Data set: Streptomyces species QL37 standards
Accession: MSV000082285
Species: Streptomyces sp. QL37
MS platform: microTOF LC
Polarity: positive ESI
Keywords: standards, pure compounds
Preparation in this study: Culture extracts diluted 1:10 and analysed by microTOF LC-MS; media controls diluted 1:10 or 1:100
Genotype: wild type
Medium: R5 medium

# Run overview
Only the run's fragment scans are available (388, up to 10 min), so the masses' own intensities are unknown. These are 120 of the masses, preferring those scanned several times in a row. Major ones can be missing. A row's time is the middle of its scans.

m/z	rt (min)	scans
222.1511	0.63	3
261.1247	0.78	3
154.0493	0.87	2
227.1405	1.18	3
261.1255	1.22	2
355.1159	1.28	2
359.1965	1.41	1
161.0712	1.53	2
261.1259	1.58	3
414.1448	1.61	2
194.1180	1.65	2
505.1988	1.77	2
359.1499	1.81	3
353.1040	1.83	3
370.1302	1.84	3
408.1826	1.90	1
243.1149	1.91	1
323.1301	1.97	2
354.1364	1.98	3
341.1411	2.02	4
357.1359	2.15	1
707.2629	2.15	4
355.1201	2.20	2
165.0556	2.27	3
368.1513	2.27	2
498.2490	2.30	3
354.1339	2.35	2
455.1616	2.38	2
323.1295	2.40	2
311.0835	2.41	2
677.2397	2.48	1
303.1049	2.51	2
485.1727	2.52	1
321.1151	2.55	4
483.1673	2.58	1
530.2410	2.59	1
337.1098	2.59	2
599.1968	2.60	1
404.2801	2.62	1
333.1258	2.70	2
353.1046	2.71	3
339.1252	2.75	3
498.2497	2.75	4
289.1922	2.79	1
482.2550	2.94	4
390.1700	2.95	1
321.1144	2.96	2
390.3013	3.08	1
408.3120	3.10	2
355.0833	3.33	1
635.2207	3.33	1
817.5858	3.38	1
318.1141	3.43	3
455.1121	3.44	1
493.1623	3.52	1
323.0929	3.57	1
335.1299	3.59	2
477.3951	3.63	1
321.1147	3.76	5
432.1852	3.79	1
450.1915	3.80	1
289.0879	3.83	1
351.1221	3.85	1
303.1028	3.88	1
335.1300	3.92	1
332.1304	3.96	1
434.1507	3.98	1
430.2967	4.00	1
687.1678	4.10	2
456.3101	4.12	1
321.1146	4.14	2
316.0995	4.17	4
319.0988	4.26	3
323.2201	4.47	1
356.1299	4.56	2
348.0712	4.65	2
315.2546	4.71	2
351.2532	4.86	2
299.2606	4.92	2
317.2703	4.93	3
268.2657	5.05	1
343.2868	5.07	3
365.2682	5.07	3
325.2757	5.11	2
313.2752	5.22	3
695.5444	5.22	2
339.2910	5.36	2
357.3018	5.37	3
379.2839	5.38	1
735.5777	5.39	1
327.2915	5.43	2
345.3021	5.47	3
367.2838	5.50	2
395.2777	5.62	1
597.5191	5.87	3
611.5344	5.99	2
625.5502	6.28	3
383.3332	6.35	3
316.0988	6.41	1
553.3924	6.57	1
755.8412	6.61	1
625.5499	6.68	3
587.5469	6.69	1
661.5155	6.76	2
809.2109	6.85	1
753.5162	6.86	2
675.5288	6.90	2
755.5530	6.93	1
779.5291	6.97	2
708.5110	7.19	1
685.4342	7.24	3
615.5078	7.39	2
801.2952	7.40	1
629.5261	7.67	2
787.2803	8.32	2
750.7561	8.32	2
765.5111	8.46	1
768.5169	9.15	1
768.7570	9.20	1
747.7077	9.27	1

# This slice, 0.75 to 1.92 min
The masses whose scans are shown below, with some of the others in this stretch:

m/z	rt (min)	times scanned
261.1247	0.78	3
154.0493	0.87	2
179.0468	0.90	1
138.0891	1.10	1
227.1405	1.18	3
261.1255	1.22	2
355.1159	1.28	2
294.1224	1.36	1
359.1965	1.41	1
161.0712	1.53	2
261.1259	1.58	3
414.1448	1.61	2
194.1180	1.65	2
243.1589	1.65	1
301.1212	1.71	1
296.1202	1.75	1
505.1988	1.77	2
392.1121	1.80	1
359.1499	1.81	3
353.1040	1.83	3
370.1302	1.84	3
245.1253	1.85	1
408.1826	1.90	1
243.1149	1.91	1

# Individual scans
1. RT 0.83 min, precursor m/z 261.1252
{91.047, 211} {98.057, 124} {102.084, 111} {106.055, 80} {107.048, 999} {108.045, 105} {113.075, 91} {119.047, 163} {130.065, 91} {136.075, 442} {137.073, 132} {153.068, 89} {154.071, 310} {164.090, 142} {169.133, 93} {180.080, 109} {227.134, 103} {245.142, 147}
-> Tentatively cyclo(tyrosyl-prolyl), O=C1NC(Cc2ccc(O)cc2)C(=O)N2CCCC12 or a related isomer (C14H16N2O3, [M+H]+). Estimated probability 0.56.
Fragment ions: 107.048 C7H7O+; 108.045 C6H6NO+; 119.047 C8H7O+; 130.065 C9H8N+; 136.075 C8H10NO+; 153.068 C12H9+; 180.080 C13H10N+

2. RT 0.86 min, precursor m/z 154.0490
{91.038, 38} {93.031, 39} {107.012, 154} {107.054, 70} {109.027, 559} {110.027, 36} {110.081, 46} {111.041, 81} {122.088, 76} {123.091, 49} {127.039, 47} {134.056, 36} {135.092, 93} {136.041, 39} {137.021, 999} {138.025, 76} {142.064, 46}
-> Ion formula probably C7H8NO3+. Estimated probability 0.85.
Fragment ions: 109.027 C6H5O2+ loss of CH3NO; 127.039 C6H7O3+ loss of HCN; 137.021 C7H5O3+ loss of NH3

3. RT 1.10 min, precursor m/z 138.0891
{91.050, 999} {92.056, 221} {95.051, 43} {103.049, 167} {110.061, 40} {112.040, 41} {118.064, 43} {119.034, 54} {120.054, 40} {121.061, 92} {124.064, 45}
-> Ranked ion formulas (unconfirmed): C3H12N3O3+ 0.54. If right, neutral C3H11N3O3, [M+H]+. If C3H12N3O3+: peaks explained: 121.061 C3H9N2O3+, 103.049 C3H7N2O2+, 91.050 C2H7N2O2+.

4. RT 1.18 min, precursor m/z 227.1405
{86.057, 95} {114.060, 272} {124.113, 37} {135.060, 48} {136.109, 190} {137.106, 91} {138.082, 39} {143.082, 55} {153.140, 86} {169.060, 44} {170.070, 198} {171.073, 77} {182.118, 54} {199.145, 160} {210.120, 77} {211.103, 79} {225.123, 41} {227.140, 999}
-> Ion formula probably C11H19N2O3+. A better scan would help confirm this.

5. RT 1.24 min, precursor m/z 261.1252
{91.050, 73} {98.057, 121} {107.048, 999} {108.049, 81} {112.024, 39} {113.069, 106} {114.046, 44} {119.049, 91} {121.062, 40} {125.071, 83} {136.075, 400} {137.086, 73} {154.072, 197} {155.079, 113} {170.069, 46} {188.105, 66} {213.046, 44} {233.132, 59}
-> C14H16N2O3, [M+H]+: cyclo(tyrosyl-prolyl) or an isomer (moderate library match). C1CCC2C(=O)NC(Cc3ccc(O)cc3)C(=O)N12.
Fragment ions: 91.050 C2H7N2O2+; 107.048 C7H7O+; 113.069 C5H9N2O+; 119.049 C8H7O+; 121.062 C3H9N2O3+; 125.071 C6H9N2O+; 136.075 C8H10NO+; 188.105 C12H14NO+ loss of C2H3NO2

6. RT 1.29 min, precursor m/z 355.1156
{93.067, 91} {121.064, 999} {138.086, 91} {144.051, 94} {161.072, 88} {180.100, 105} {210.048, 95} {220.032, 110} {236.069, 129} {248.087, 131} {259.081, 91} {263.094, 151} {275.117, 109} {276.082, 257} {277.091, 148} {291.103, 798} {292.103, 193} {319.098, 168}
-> Ion formula probably C20H19O6+. A better scan would help confirm this. Estimated probability 0.78.
Fragment ions: 121.064 C8H9O+; 263.094 C14H15O5+ loss of C6H4O; 291.103 C19H15O3+ loss of CH2O2 + H2O; 319.098 C20H15O4+ loss of 2 H2O
Chance of each structure for C20H18O6 [M+H]+: Viridiol, COC1C(O)c2coc3c2C(C)(c2ccc4c(c2C3=O)CCC4=O)C1O, p=10%; B-norviridiol lactone, COC1C(O)c2coc(=O)c3c2C(C)(c2ccc4c(c2-3)CCC4=O)C1O, p=3%; something else, p=87%

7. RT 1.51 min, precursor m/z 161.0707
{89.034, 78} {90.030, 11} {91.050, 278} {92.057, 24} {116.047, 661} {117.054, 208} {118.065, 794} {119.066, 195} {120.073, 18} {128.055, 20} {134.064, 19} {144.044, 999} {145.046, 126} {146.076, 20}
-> Precursor loses NH3 to 144.044, HNCO to 118.065.

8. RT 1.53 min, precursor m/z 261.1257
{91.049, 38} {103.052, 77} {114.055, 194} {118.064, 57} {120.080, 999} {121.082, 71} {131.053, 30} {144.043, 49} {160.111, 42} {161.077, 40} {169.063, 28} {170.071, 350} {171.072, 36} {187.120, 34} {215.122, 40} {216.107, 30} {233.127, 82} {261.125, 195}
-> Formula C14H16N2O3, ion [M+H]+. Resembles cyclo(Phe-4-Hyp) (O=C1NC(Cc2ccccc2)C(=O)N2CC(O)CC12) but not peak for peak; possibly an isomer.
Fragment ions: 103.052 C3H7N2O2+; 114.055 C5H8NO2+; 120.080 C8H10N+; 233.127 C13H17N2O2+ loss of CO; 261.125 C14H17N2O3+ (precursor)

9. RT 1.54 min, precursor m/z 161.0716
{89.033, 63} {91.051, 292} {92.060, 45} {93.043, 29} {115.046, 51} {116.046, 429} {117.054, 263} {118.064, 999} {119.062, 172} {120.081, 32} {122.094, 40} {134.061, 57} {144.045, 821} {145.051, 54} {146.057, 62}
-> C9H9N2O+; most likely C9H8N2O as [M+H]+. No structure assigned. Estimated probability 1.00.
Fragment ions: 118.064 C8H8N+ loss of HNCO; 119.062 C7H7N2+ loss of C2H2O; 134.061 C8H8NO+ loss of HCN; 144.045 C9H6NO+ loss of NH3
Chance of each structure for C9H8N2O [M+H]+: 1H-indole-5-carboxamide, NC(=O)c1ccc2[nH]ccc2c1, p=35%; 1H-indole-3-carboxamide, NC(=O)c1c[nH]c2ccccc12, p=14%; 1H-indole-4-carboxamide, NC(=O)c1cccc2[nH]ccc12, p=4%; something else, p=47%

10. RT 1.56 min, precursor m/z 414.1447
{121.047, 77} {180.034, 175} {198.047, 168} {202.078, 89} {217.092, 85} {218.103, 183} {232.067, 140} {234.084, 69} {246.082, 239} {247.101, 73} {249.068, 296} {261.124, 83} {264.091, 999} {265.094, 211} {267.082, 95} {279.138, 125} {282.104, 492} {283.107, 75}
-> C16H24N5O6S+; most likely C16H23N5O6S as [M+H]+. No structure assigned. Estimated probability 0.91. Class: Purine nucleosides.
Fragment ions: 217.092 C7H13N4O4+; 234.084 C6H12N5O5+; 282.104 C11H16N5O2S+

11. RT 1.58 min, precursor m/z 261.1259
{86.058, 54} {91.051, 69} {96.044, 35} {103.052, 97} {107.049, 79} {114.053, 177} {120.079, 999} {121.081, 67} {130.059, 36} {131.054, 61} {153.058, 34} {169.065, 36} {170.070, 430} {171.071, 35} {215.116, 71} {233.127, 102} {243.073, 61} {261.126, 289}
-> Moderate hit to cyclo(Phe-4-Hyp), C(c1ccccc1)C1NC(=O)C2CC(O)CN2C1=O; C14H16N2O3 as [M+H]+. The formula is firmer than the structure.
Fragment ions: 103.052 C8H7+; 120.079 C8H10N+; 215.116 C13H15N2O+ loss of CH2O2; 233.127 C13H17N2O2+ loss of CO; 261.126 C14H17N2O3+ (precursor)

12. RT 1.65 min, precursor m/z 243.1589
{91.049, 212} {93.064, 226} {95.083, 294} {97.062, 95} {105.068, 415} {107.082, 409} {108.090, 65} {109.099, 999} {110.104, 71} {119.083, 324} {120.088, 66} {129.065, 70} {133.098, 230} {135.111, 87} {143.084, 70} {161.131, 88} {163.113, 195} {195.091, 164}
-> Ion formula probably C13H23O4+. Much of the strong signal is not assigned to this ion.

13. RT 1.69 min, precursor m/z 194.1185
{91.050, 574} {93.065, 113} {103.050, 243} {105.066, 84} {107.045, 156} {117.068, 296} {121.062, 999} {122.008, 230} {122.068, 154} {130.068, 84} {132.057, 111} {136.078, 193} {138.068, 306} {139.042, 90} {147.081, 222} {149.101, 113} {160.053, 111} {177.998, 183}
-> Composition C11H16NO2+; not identified further. Much of the strong signal is not assigned to this ion.

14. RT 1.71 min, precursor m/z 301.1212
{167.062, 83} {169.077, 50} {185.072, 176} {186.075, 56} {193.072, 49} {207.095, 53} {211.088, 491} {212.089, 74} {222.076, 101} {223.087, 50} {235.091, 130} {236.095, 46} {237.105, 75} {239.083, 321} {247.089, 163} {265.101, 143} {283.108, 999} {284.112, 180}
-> Tentatively 3,4,5-trihydroxy-1-(9H-pyrido[3,4-b]indol-1-yl)pentan-1-one, O=C(CC(O)C(O)CO)c1nccc2c1[nH]c1ccccc12 (C16H16N2O4, [M+H]+). Estimated probability 0.61.
Fragment ions: 167.062 C11H7N2+; 169.077 C11H9N2+; 185.072 C11H9N2O+; 211.088 C13H11N2O+ loss of C3H6O3; 222.076 C11H12NO4+ loss of C5H5N; 223.087 C14H11N2O+ loss of C2H6O3; 237.105 C15H13N2O+ loss of CH2O2 + H2O; 239.083 C14H11N2O2+ loss of C2H6O2; 247.089 C16H11N2O+ loss of 3 H2O; 283.108 C16H15N2O3+ loss of H2O
Chance of each structure for C16H16N2O4 [M+H]+: 3,4,5-trihydroxy-1-(9H-pyrido[3,4-b]indol-1-yl)pentan-1-one, O=C(CC(O)C(O)CO)c1nccc2c1[nH]c1ccccc12, p=61%; 3,4,5-trihydroxy-2-(9H-pyrido[3,4-b]indol-1-yl)pentanal, O=CC(c1nccc2c1[nH]c1ccccc12)C(O)C(O)CO, p=3%; something else, p=36%

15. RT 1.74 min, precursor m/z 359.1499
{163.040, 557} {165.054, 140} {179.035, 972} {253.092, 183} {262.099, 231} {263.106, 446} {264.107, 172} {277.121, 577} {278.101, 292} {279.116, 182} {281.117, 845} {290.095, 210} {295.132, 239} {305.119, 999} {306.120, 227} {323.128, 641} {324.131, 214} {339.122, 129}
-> C20H23O6+; most likely C20H22O6 as [M+H]+. No structure assigned. Estimated probability 0.95.
Fragment ions: 163.040 C9H7O3+; 165.054 C9H9O3+; 179.035 C9H7O4+; 263.106 C18H15O2+; 277.121 C19H17O2+; 281.117 C18H17O3+ loss of C2H6O3; 295.132 C19H19O3+ loss of CH2O2 + H2O; 305.119 C20H17O3+ loss of 3 H2O; 323.128 C20H19O4+ loss of 2 H2O
Chance of each structure for C20H22O6 [M+H]+: COc1cccc2c1C(O)C1(O)C=CC3=C(C(=O)CC(C)(O)C3)C1C2O, p=32%; COc1cccc2c1C(O)C1(O)C=CC3=C(C(=O)CC(C)C3O)C1C2O, p=13%; something else, p=55%

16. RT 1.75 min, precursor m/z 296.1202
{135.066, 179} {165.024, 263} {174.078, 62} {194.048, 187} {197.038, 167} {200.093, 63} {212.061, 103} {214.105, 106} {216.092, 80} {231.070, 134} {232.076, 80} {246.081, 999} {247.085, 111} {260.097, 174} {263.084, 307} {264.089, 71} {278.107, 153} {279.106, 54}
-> Ion formula probably C12H18N5O2S+. Estimated probability 0.61.
Fragment ions: 135.066 C6H7N4+; 165.024 C6H5N4S+; 174.078 C8H8N5+; 194.048 C7H8N5S+; 197.038 C8H9N2O2S+ loss of C4H9N3; 200.093 C10H10N5+; 216.092 C7H14N5OS+ loss of C5H4O; 231.070 C11H11N4S+; 246.081 C11H12N5S+; 260.097 C12H14N5S+ loss of 2 H2O; 278.107 C12H16N5OS+ loss of H2O

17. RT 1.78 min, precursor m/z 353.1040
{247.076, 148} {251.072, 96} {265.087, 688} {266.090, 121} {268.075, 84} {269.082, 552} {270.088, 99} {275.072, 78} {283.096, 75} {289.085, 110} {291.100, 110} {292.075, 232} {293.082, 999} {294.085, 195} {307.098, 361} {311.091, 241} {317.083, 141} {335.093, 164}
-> Composition C20H17O6+; not identified further. Estimated probability 1.00.
Fragment ions: 247.076 C17H11O2+; 251.072 C16H11O3+; 265.087 C17H13O3+ loss of C3H4O3; 269.082 C16H13O4+ loss of C4H4O2; 275.072 C18H11O3+ loss of C2H6O3; 283.096 C17H15O4+ loss of C3H2O2; 289.085 C19H13O3+ loss of CH2O2 + H2O; 291.100 C19H15O3+ loss of CH2O3; 293.082 C18H13O4+ loss of C2H4O2; 307.098 C19H15O4+ loss of CH2O2; 311.091 C18H15O5+ loss of C2H2O; 317.083 C20H13O4+ loss of 2 H2O; 335.093 C20H15O5+ loss of H2O

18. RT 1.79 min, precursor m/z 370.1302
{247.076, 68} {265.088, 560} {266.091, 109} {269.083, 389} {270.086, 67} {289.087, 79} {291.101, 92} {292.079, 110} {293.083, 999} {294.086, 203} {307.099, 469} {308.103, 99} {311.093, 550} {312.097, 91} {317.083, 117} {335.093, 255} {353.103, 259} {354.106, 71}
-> C20H20NO6+; most likely C20H19NO6 as [M+H]+. No structure assigned. Estimated probability 0.90.
Fragment ions: 247.076 C17H11O2+; 265.088 C17H13O3+; 289.087 C19H13O3+; 291.101 C19H15O3+ loss of CH5NO3; 292.079 C14H14NO6+ loss of C6H6; 293.083 C18H13O4+ loss of C2H7NO2; 307.099 C19H15O4+ loss of CH5NO2; 311.093 C18H15O5+ loss of C2H5NO; 317.083 C20H13O4+ loss of 2 H2O + NH3; 335.093 C20H15O5+ loss of H2O + NH3; 353.103 C20H17O6+ loss of NH3

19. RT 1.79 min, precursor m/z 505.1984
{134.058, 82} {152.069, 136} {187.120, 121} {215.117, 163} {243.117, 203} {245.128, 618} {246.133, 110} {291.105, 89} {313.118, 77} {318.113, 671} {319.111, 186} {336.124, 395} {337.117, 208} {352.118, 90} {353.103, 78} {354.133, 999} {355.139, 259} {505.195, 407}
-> Ranked ion formulas (unconfirmed): C28H29N2O7+ 0.20.

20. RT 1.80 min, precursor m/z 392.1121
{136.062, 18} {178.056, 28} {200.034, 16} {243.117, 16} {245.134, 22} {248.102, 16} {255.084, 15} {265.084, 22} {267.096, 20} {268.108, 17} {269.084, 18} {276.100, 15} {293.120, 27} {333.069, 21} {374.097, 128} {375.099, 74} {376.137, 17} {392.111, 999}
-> Elutes with scan 18, and the two masses fit one molecule, C20H19NO6, as [M+H]+ there and [M+Na]+ here. That would make the ion C20H19NNaO6+.
Fragment ions: 136.062 C4H10NO4+; 245.134 C19H17+; 268.108 C18H15NNa+; 293.120 C19H17O3+ loss of CH2NNaO3; 374.097 C20H17NNaO5+ loss of H2O; 392.111 C20H19NNaO6+ (precursor)

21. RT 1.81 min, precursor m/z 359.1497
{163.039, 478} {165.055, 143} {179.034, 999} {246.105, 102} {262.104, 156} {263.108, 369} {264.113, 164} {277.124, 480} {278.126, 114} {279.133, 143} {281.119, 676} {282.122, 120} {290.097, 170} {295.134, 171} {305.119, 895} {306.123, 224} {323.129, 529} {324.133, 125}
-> C20H23O6+; most likely C20H22O6 as [M+H]+. No structure assigned. Estimated probability 0.97.
Fragment ions: 163.039 C9H7O3+; 165.055 C9H9O3+; 179.034 C9H7O4+; 263.108 C18H15O2+; 277.124 C19H17O2+; 281.119 C18H17O3+ loss of C2H6O3; 295.134 C19H19O3+ loss of CH2O2 + H2O; 305.119 C20H17O3+ loss of 3 H2O; 323.129 C20H19O4+ loss of 2 H2O
Chance of each structure for C20H22O6 [M+H]+: COc1cccc2c1C(O)C1(O)C=CC3=C(C(=O)CC(C)(O)C3)C1C2O, p=32%; COc1cccc2c1C(O)C1(O)C=CC3=C(C(=O)CC(C)C3O)C1C2O, p=13%; something else, p=55%

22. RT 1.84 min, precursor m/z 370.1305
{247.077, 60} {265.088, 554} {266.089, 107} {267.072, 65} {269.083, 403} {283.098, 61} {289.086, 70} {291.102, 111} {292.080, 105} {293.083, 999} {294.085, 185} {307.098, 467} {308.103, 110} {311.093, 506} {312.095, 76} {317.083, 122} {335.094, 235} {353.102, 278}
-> C20H20NO6+; most likely C20H19NO6 as [M+H]+. No structure assigned. Estimated probability 0.90.
Fragment ions: 247.077 C17H11O2+; 265.088 C17H13O3+; 269.083 C16H13O4+; 283.098 C17H15O4+ loss of C3H5NO2; 289.086 C19H13O3+; 291.102 C19H15O3+ loss of CH5NO3; 292.080 C14H14NO6+ loss of C6H6; 293.083 C18H13O4+ loss of C2H7NO2; 307.098 C19H15O4+ loss of CH5NO2; 311.093 C18H15O5+ loss of C2H5NO; 317.083 C20H13O4+ loss of 2 H2O + NH3; 335.094 C20H15O5+ loss of H2O + NH3; 353.102 C20H17O6+ loss of NH3

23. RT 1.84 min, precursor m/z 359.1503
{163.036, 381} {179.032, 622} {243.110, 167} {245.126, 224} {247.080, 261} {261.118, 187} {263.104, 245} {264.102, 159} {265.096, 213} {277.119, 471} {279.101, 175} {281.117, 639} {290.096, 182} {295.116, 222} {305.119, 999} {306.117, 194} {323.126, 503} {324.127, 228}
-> Composition C20H23O6+; not identified further. Estimated probability 0.95.
Fragment ions: 179.032 C9H7O4+; 263.104 C18H15O2+; 277.119 C19H17O2+; 279.101 C18H15O3+; 281.117 C18H17O3+ loss of C2H6O3; 295.116 C15H19O6+ loss of C5H4; 305.119 C20H17O3+ loss of 3 H2O; 323.126 C20H19O4+ loss of 2 H2O
Chance of each structure for C20H22O6 [M+H]+: COc1cccc2c1C(O)C1(O)C=CC3=C(C(=O)CC(C)(O)C3)C1C2O, p=15%; COc1cccc2c1C(O)C1(O)C=CC3=C(C(=O)CC(C)C3O)C1C2O, p=12%; something else, p=73%

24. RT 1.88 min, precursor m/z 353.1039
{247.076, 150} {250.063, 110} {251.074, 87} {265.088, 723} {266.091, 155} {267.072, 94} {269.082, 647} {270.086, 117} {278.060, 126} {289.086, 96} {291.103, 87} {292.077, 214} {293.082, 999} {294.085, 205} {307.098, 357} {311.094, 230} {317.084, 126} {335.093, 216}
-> Appears at about the same time as scan 18, and together they fit one molecule, C20H19NO6, as [M+H]+ there and [M+H-NH3]+ here. From this scan alone: Tentatively COc1cccc2c1C(=O)c1c(O)cc3c(c1C2=O)C(=O)CC(C)(O)C3 or a related isomer (C20H16O6, [M+H]+). Estimated probability 0.56.
Fragment ions: 247.076 C17H11O2+; 265.088 C17H13O3+ loss of C3H4O3; 269.082 C16H13O4+ loss of C4H4O2; 289.086 C19H13O3+ loss of CH2O2 + H2O; 291.103 C19H15O3+ loss of CH2O3; 293.082 C18H13O4+ loss of C2H4O2; 307.098 C19H15O4+ loss of CH2O2; 311.094 C18H15O5+ loss of C2H2O; 317.084 C20H13O4+ loss of 2 H2O; 335.093 C20H15O5+ loss of H2O
Chance of each structure for C20H16O6 [M+H]+: COc1cccc2c1C(=O)c1c(O)cc3c(c1C2=O)C(=O)CC(C)(O)C3, p=10%; something else, p=90%

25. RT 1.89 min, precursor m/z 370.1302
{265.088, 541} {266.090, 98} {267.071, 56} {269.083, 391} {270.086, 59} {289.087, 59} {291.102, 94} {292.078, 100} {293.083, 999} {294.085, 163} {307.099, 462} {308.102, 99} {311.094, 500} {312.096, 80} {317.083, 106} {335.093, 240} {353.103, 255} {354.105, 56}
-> Elutes with scan 24, and together they fit one molecule, C20H16O6, as [M+H]+ there and [M+NH4]+ here. The ion is then C20H20NO6+.
Fragment ions: 265.088 C17H13O3+; 289.087 C19H13O3+; 291.102 C19H15O3+ loss of CH5NO3; 293.083 C18H13O4+ loss of C2H7NO2; 307.099 C19H15O4+ loss of CH5NO2; 311.094 C18H15O5+ loss of C2H5NO; 317.083 C20H13O4+ loss of 2 H2O + NH3; 335.093 C20H15O5+ loss of H2O + NH3; 353.103 C20H17O6+ loss of NH3

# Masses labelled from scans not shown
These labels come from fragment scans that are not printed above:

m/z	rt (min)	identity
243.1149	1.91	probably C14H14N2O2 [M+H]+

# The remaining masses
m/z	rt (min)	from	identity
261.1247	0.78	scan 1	tentatively cyclo(tyrosyl-prolyl) or an isomer, C14H16N2O3 [M+H]+
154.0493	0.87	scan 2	tentatively C7H8NO3+
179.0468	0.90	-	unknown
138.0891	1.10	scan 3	unknown
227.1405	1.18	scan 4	tentatively C11H19N2O3+
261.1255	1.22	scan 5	tentatively cyclo(tyrosyl-prolyl) or an isomer, C14H16N2O3 [M+H]+
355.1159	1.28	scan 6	tentatively C20H19O6+
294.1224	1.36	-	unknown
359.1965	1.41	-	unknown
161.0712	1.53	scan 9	probably C9H8N2O [M+H]+
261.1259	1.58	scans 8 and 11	tentatively cyclo(Phe-4-Hyp) or an isomer, C14H16N2O3 [M+H]+
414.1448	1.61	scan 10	probably C16H23N5O6S [M+H]+
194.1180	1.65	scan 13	probably C11H16NO2+ (the spectrum may be mixed)
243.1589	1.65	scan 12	tentatively C13H23O4+ (the spectrum may be mixed)
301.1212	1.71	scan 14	tentatively 3,4,5-trihydroxy-1-(9H-pyrido[3,4-b]indol-1-yl)pentan-1-one, C16H16N2O4 [M+H]+
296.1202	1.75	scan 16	tentatively C12H18N5O2S+
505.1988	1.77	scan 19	unknown
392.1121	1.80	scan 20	probably C20H19NO6 [M+Na]+
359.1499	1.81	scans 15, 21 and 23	probably C20H22O6 [M+H]+
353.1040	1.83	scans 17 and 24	tentatively COc1cccc2c1C(=O)c1c(O)cc3c(c1C2=O)C(=O)CC(C)(O)C3 or an isomer, C20H16O6 [M+H]+
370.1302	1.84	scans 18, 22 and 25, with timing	probably [M+NH4]+ of the molecule that gives 353.1040 (C20H16O6)
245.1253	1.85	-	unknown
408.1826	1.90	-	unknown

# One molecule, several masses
- At 1.83 min, 2 masses probably come from one molecule, tentatively COc1cccc2c1C(=O)c1c(O)cc3c(c1C2=O)C(=O)CC(C)(O)C3 or an isomer (C20H16O6): 353.1040 [M+H]+ and 370.1302 [M+NH4]+.